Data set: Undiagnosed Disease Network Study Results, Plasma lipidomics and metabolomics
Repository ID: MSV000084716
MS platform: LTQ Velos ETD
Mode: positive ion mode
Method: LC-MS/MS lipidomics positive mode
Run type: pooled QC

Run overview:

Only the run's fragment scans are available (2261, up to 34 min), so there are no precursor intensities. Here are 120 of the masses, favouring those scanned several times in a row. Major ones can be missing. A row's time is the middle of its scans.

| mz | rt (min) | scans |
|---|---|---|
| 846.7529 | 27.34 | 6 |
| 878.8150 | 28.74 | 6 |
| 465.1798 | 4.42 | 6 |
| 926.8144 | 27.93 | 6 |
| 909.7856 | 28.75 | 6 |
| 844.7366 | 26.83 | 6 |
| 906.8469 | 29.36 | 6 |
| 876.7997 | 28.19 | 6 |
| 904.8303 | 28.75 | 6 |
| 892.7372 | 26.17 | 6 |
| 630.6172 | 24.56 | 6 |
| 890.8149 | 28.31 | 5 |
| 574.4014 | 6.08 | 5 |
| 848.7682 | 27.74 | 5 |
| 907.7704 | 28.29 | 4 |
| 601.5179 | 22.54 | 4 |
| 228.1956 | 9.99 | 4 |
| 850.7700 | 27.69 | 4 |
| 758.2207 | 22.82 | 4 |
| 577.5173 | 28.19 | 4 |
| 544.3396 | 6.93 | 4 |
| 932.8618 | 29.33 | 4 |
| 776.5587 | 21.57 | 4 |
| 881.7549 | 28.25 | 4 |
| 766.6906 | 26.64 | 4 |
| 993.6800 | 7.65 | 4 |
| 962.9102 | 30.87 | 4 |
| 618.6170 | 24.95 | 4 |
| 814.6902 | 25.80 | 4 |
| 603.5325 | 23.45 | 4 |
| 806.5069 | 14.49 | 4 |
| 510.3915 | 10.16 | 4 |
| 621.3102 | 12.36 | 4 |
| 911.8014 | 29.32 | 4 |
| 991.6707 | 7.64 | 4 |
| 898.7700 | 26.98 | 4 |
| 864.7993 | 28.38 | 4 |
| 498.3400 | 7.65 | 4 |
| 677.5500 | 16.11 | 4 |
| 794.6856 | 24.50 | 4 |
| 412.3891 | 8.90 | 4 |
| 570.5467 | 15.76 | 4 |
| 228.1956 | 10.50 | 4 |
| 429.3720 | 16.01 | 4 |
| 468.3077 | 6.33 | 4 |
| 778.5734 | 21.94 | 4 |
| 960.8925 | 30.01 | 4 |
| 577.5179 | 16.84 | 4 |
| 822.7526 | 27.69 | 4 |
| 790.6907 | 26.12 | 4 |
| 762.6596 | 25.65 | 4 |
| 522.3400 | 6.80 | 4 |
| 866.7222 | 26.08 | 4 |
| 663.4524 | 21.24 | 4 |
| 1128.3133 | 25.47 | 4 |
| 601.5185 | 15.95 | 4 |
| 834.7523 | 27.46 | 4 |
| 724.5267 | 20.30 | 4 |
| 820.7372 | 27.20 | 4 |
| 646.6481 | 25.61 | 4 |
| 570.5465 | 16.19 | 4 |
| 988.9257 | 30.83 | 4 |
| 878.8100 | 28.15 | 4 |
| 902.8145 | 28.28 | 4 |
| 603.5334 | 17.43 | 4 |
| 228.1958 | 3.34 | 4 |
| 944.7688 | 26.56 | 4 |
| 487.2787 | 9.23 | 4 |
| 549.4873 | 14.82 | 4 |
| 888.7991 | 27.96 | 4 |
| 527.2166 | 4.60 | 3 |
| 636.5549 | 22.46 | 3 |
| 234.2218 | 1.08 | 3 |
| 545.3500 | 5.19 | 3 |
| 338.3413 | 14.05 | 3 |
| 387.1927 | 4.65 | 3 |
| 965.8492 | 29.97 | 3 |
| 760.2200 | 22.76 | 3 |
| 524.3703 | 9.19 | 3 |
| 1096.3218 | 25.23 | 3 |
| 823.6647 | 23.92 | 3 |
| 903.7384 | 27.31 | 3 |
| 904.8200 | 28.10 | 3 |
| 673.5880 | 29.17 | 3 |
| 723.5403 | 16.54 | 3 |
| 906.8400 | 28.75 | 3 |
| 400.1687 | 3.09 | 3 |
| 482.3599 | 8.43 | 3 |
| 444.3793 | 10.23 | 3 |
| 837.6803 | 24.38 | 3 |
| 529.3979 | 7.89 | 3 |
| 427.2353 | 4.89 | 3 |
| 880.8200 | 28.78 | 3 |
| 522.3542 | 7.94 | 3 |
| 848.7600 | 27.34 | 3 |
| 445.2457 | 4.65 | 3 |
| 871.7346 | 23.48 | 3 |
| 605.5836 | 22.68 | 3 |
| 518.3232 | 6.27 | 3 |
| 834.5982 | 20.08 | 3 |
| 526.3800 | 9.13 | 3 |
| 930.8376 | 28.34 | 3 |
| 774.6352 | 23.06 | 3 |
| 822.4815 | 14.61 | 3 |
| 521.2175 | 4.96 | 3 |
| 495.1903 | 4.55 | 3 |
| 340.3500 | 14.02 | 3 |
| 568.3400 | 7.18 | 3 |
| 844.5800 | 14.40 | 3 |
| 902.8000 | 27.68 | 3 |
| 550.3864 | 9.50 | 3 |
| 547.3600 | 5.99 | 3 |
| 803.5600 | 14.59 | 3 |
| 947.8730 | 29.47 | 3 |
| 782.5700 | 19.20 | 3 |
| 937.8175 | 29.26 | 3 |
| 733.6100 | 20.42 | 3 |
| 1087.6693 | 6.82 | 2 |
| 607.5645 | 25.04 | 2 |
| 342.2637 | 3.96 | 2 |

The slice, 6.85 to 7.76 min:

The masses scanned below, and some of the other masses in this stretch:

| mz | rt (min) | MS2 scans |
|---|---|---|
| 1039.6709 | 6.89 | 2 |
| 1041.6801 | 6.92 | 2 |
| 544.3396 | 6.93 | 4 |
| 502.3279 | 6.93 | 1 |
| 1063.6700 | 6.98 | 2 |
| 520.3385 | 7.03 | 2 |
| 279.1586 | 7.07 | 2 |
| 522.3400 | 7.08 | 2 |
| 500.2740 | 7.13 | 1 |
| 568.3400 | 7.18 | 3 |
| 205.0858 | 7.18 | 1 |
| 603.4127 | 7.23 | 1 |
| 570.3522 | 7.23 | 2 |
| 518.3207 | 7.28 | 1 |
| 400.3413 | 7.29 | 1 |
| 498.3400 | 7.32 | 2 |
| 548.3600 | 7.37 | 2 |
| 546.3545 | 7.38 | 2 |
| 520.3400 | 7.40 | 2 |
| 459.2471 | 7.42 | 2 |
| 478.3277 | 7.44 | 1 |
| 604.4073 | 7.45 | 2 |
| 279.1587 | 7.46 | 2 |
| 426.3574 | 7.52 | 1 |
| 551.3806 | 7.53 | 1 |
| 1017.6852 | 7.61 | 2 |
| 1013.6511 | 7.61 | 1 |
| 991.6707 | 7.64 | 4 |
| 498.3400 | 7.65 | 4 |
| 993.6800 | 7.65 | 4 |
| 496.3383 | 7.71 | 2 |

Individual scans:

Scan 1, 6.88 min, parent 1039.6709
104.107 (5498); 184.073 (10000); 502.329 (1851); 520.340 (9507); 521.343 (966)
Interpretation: Ion formula probably C52H101N2O14P2+. Estimated probability 0.84. Likely class: Glycerophospholipids.
Peak assignments: m/z 104.107 C5H14NO+ | m/z 184.073 C5H15NO4P+ | m/z 502.329 C26H49NO6P+

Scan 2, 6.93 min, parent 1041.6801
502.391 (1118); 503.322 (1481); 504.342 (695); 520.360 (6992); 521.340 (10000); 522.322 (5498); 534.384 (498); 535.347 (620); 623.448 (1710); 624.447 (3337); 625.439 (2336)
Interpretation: Ion formula probably C52H101N2O14P2+. The selected precursor is its M+2 isotope peak.

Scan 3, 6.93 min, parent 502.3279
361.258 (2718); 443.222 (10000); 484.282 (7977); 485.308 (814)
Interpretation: Ion formula probably C26H49NO6P+. A better scan would help confirm this.

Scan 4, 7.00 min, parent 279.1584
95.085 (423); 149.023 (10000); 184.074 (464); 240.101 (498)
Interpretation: Tentatively Dibutyl phthalate, CCCCOC(=O)c1ccccc1C(=O)OCCCC or a related isomer (C16H22O4, [M+H]+). Estimated probability 0.51. Likely class: Benzene and substituted derivatives.
Peak assignments: m/z 95.085 C7H11+ | m/z 149.023 C8H5O3+

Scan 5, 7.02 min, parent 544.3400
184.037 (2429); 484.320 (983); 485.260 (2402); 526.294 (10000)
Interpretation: Ion formula C28H51NO7P+; adduct and structure open. A better scan would help confirm this. Much of the strong signal is not assigned to this ion.

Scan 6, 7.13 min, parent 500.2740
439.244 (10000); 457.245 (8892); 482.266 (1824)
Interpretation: Ion formula C23H44NNaO7P+; adduct and structure open. A better scan would help confirm this.

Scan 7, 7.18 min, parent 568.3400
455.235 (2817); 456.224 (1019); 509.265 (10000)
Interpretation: Tentative formulas, best first: C30H51NO7P+ 0.11. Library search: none.

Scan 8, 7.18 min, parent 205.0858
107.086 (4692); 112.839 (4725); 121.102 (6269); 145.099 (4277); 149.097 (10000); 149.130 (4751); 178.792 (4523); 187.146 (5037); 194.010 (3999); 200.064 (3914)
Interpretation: Ion formula C12H13O3+; adduct and structure open. A better scan would help confirm this.

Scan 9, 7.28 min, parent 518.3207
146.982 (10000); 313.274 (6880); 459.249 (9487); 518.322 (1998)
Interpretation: A weak lead: LPC 16:0, C24H50NO7P, [M+Na]+. Estimated probability 0.64.
Peak assignments: m/z 146.982 C2H5NaO4P+ | m/z 313.274 C19H37O3+ | m/z 459.249 C21H41NaO7P+ | m/z 518.322 C24H50NNaO7P+ precursor

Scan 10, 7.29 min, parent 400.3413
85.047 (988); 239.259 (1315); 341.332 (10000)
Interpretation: Ion formula C23H46NO4+; adduct and structure open. Much of the strong signal is not assigned to this ion.

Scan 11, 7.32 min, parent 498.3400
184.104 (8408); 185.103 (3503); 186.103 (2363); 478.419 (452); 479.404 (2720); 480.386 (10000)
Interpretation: Ion formula probably C27H48NO7+. A better scan would help confirm this. Much of the strong signal is not assigned to this ion.

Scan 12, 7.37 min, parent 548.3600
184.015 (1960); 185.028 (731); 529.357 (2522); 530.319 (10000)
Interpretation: Ion formula probably C28H53NO7P+. The selected precursor is its M+2 isotope peak.

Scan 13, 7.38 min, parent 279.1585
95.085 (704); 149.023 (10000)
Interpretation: Tentatively Dibutyl phthalate, CCCCOC(=O)c1ccccc1C(=O)OCCCC or a related isomer (C16H22O4, [M+H]+). Estimated probability 0.51. Likely class: Benzene and substituted derivatives.
Peak assignments: m/z 95.085 C7H11+ | m/z 149.023 C8H5O3+

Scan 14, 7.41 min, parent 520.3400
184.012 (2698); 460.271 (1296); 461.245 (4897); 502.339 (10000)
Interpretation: Ion formula C26H51NO7P+; adduct and structure open. A better scan would help confirm this. Much of the strong signal is not assigned to this ion.

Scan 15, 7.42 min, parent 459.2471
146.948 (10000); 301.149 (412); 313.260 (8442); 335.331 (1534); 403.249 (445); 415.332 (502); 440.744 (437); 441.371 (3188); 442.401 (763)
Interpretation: Ion formula probably C21H41NaO7P+. A better scan would help confirm this.

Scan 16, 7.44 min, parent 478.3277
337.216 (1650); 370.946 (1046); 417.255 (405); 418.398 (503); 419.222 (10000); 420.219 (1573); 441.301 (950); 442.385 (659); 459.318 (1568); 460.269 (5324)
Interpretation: Ion formula C24H49NO6P+; adduct and structure open. A better scan would help confirm this.

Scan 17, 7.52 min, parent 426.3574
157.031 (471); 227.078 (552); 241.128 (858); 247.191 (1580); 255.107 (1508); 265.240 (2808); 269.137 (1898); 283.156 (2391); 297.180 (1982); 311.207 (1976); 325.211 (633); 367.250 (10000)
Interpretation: Ion formula probably C25H48NO4+. A better scan would help confirm this. Much of the strong signal is not assigned to this ion.

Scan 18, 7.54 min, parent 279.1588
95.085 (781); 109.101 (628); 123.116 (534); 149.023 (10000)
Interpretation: Tentatively Dibutyl phthalate, CCCCOC(=O)c1ccccc1C(=O)OCCCC or a related isomer (C16H22O4, [M+H]+). Estimated probability 0.51.
Peak assignments: m/z 95.085 C7H11+ | m/z 109.101 C8H13+ | m/z 123.116 C9H15+ | m/z 149.023 C8H5O3+

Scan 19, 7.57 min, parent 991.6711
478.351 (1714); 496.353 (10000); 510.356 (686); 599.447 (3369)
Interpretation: Ion formula C48H101N2O14P2+; adduct and structure open. A better scan would help confirm this. Estimated probability 0.96.
Peak assignments: m/z 478.351 C28H48NO5+ | m/z 496.353 C28H51NO4P+ | m/z 599.447 C29H63N2O10+

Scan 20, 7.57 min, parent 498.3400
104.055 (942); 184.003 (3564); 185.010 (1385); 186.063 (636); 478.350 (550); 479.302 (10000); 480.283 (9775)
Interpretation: Ion formula probably C27H48NO7+. A better scan would help confirm this. Much of the strong signal is not assigned to this ion.

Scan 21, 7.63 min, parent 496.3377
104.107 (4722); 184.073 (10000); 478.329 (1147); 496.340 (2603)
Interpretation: lysophosphatidylcholine; LPC 16:0; C24H50NO7P; [M+H]+.
Peak assignments: m/z 104.107 C5H14NO+ | m/z 184.073 C5H15NO4P+ | m/z 478.329 C24H49NO6P+ | m/z 496.340 C24H51NO7P+ precursor

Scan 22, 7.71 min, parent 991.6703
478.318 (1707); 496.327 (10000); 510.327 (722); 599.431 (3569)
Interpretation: Elutes with scan 21, and the two masses fit one molecule, C24H50NO7P, as [M+H]+ there and [2M+H]+ here. That would make the ion C48H101N2O14P2+.
Peak assignments: m/z 599.431 C29H65N2O6P2+

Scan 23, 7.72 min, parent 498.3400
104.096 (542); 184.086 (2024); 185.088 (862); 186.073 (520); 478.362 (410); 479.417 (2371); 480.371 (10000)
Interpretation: Ion formula probably C27H48NO7+. A better scan would help confirm this. Much of the strong signal is not assigned to this ion.

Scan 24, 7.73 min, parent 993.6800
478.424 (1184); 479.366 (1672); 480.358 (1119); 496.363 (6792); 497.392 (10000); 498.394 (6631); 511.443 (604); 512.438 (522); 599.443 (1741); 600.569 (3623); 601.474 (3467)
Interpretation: Ion formula probably C48H101N2O14P2+. The selected precursor is its M+2 isotope peak. Estimated probability 0.57.

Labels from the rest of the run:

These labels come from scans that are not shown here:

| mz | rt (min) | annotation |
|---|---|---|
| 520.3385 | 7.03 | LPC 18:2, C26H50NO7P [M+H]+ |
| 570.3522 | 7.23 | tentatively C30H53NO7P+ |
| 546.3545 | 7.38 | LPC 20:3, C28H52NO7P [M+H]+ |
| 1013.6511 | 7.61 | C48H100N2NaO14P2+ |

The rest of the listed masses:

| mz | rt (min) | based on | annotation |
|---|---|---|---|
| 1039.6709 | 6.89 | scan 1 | tentatively C52H101N2O14P2+ |
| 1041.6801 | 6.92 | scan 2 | perhaps an isotope peak of C52H101N2O14P2+ |
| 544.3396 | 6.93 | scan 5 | probably C28H51NO7P+ (the spectrum may be mixed) |
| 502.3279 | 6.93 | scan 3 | tentatively C26H49NO6P+ |
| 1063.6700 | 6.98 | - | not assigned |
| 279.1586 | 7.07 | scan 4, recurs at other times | tentatively Dibutyl phthalate or an isomer, C16H22O4 [M+H]+, usually a lab contaminant (perhaps background, or a peak's tail) |
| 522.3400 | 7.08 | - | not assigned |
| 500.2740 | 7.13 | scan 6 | probably C23H44NNaO7P+ |
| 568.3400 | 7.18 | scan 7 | not assigned |
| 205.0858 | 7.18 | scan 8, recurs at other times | probably C12H13O3+ (perhaps background, or a peak's tail) |
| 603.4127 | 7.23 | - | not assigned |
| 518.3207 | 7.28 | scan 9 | tentatively LPC 16:0, C24H50NO7P [M+Na]+ |
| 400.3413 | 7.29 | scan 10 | probably C23H46NO4+ (the spectrum may be mixed) |
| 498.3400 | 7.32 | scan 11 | tentatively C27H48NO7+ (the spectrum may be mixed) |
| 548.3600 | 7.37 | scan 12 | perhaps an isotope peak of C28H53NO7P+ |
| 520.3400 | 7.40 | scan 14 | probably C26H51NO7P+ (the spectrum may be mixed) |
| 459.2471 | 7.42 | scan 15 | tentatively C21H41NaO7P+ |
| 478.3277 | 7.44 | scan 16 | probably C24H49NO6P+ |
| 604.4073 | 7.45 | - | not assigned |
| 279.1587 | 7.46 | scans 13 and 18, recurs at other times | tentatively Dibutyl phthalate or an isomer, C16H22O4 [M+H]+, usually a lab contaminant (perhaps background, or a peak's tail) |
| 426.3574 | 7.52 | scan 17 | tentatively C25H48NO4+ (the spectrum may be mixed) |
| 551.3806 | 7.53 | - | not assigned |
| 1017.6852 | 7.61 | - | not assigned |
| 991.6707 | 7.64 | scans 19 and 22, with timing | probably [2M+H]+ of the molecule that gives 496.3383 (LPC 16:0) |
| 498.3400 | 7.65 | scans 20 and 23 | tentatively C27H48NO7+ (the spectrum may be mixed) |
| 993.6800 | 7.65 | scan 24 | perhaps an isotope peak of C48H101N2O14P2+ |
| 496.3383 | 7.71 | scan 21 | LPC 16:0, C24H50NO7P [M+H]+ |

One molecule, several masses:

- At 7.71 min, 2 masses probably come from one molecule, LPC 16:0 (C24H50NO7P): 496.3383 [M+H]+ and 991.6707 [2M+H]+.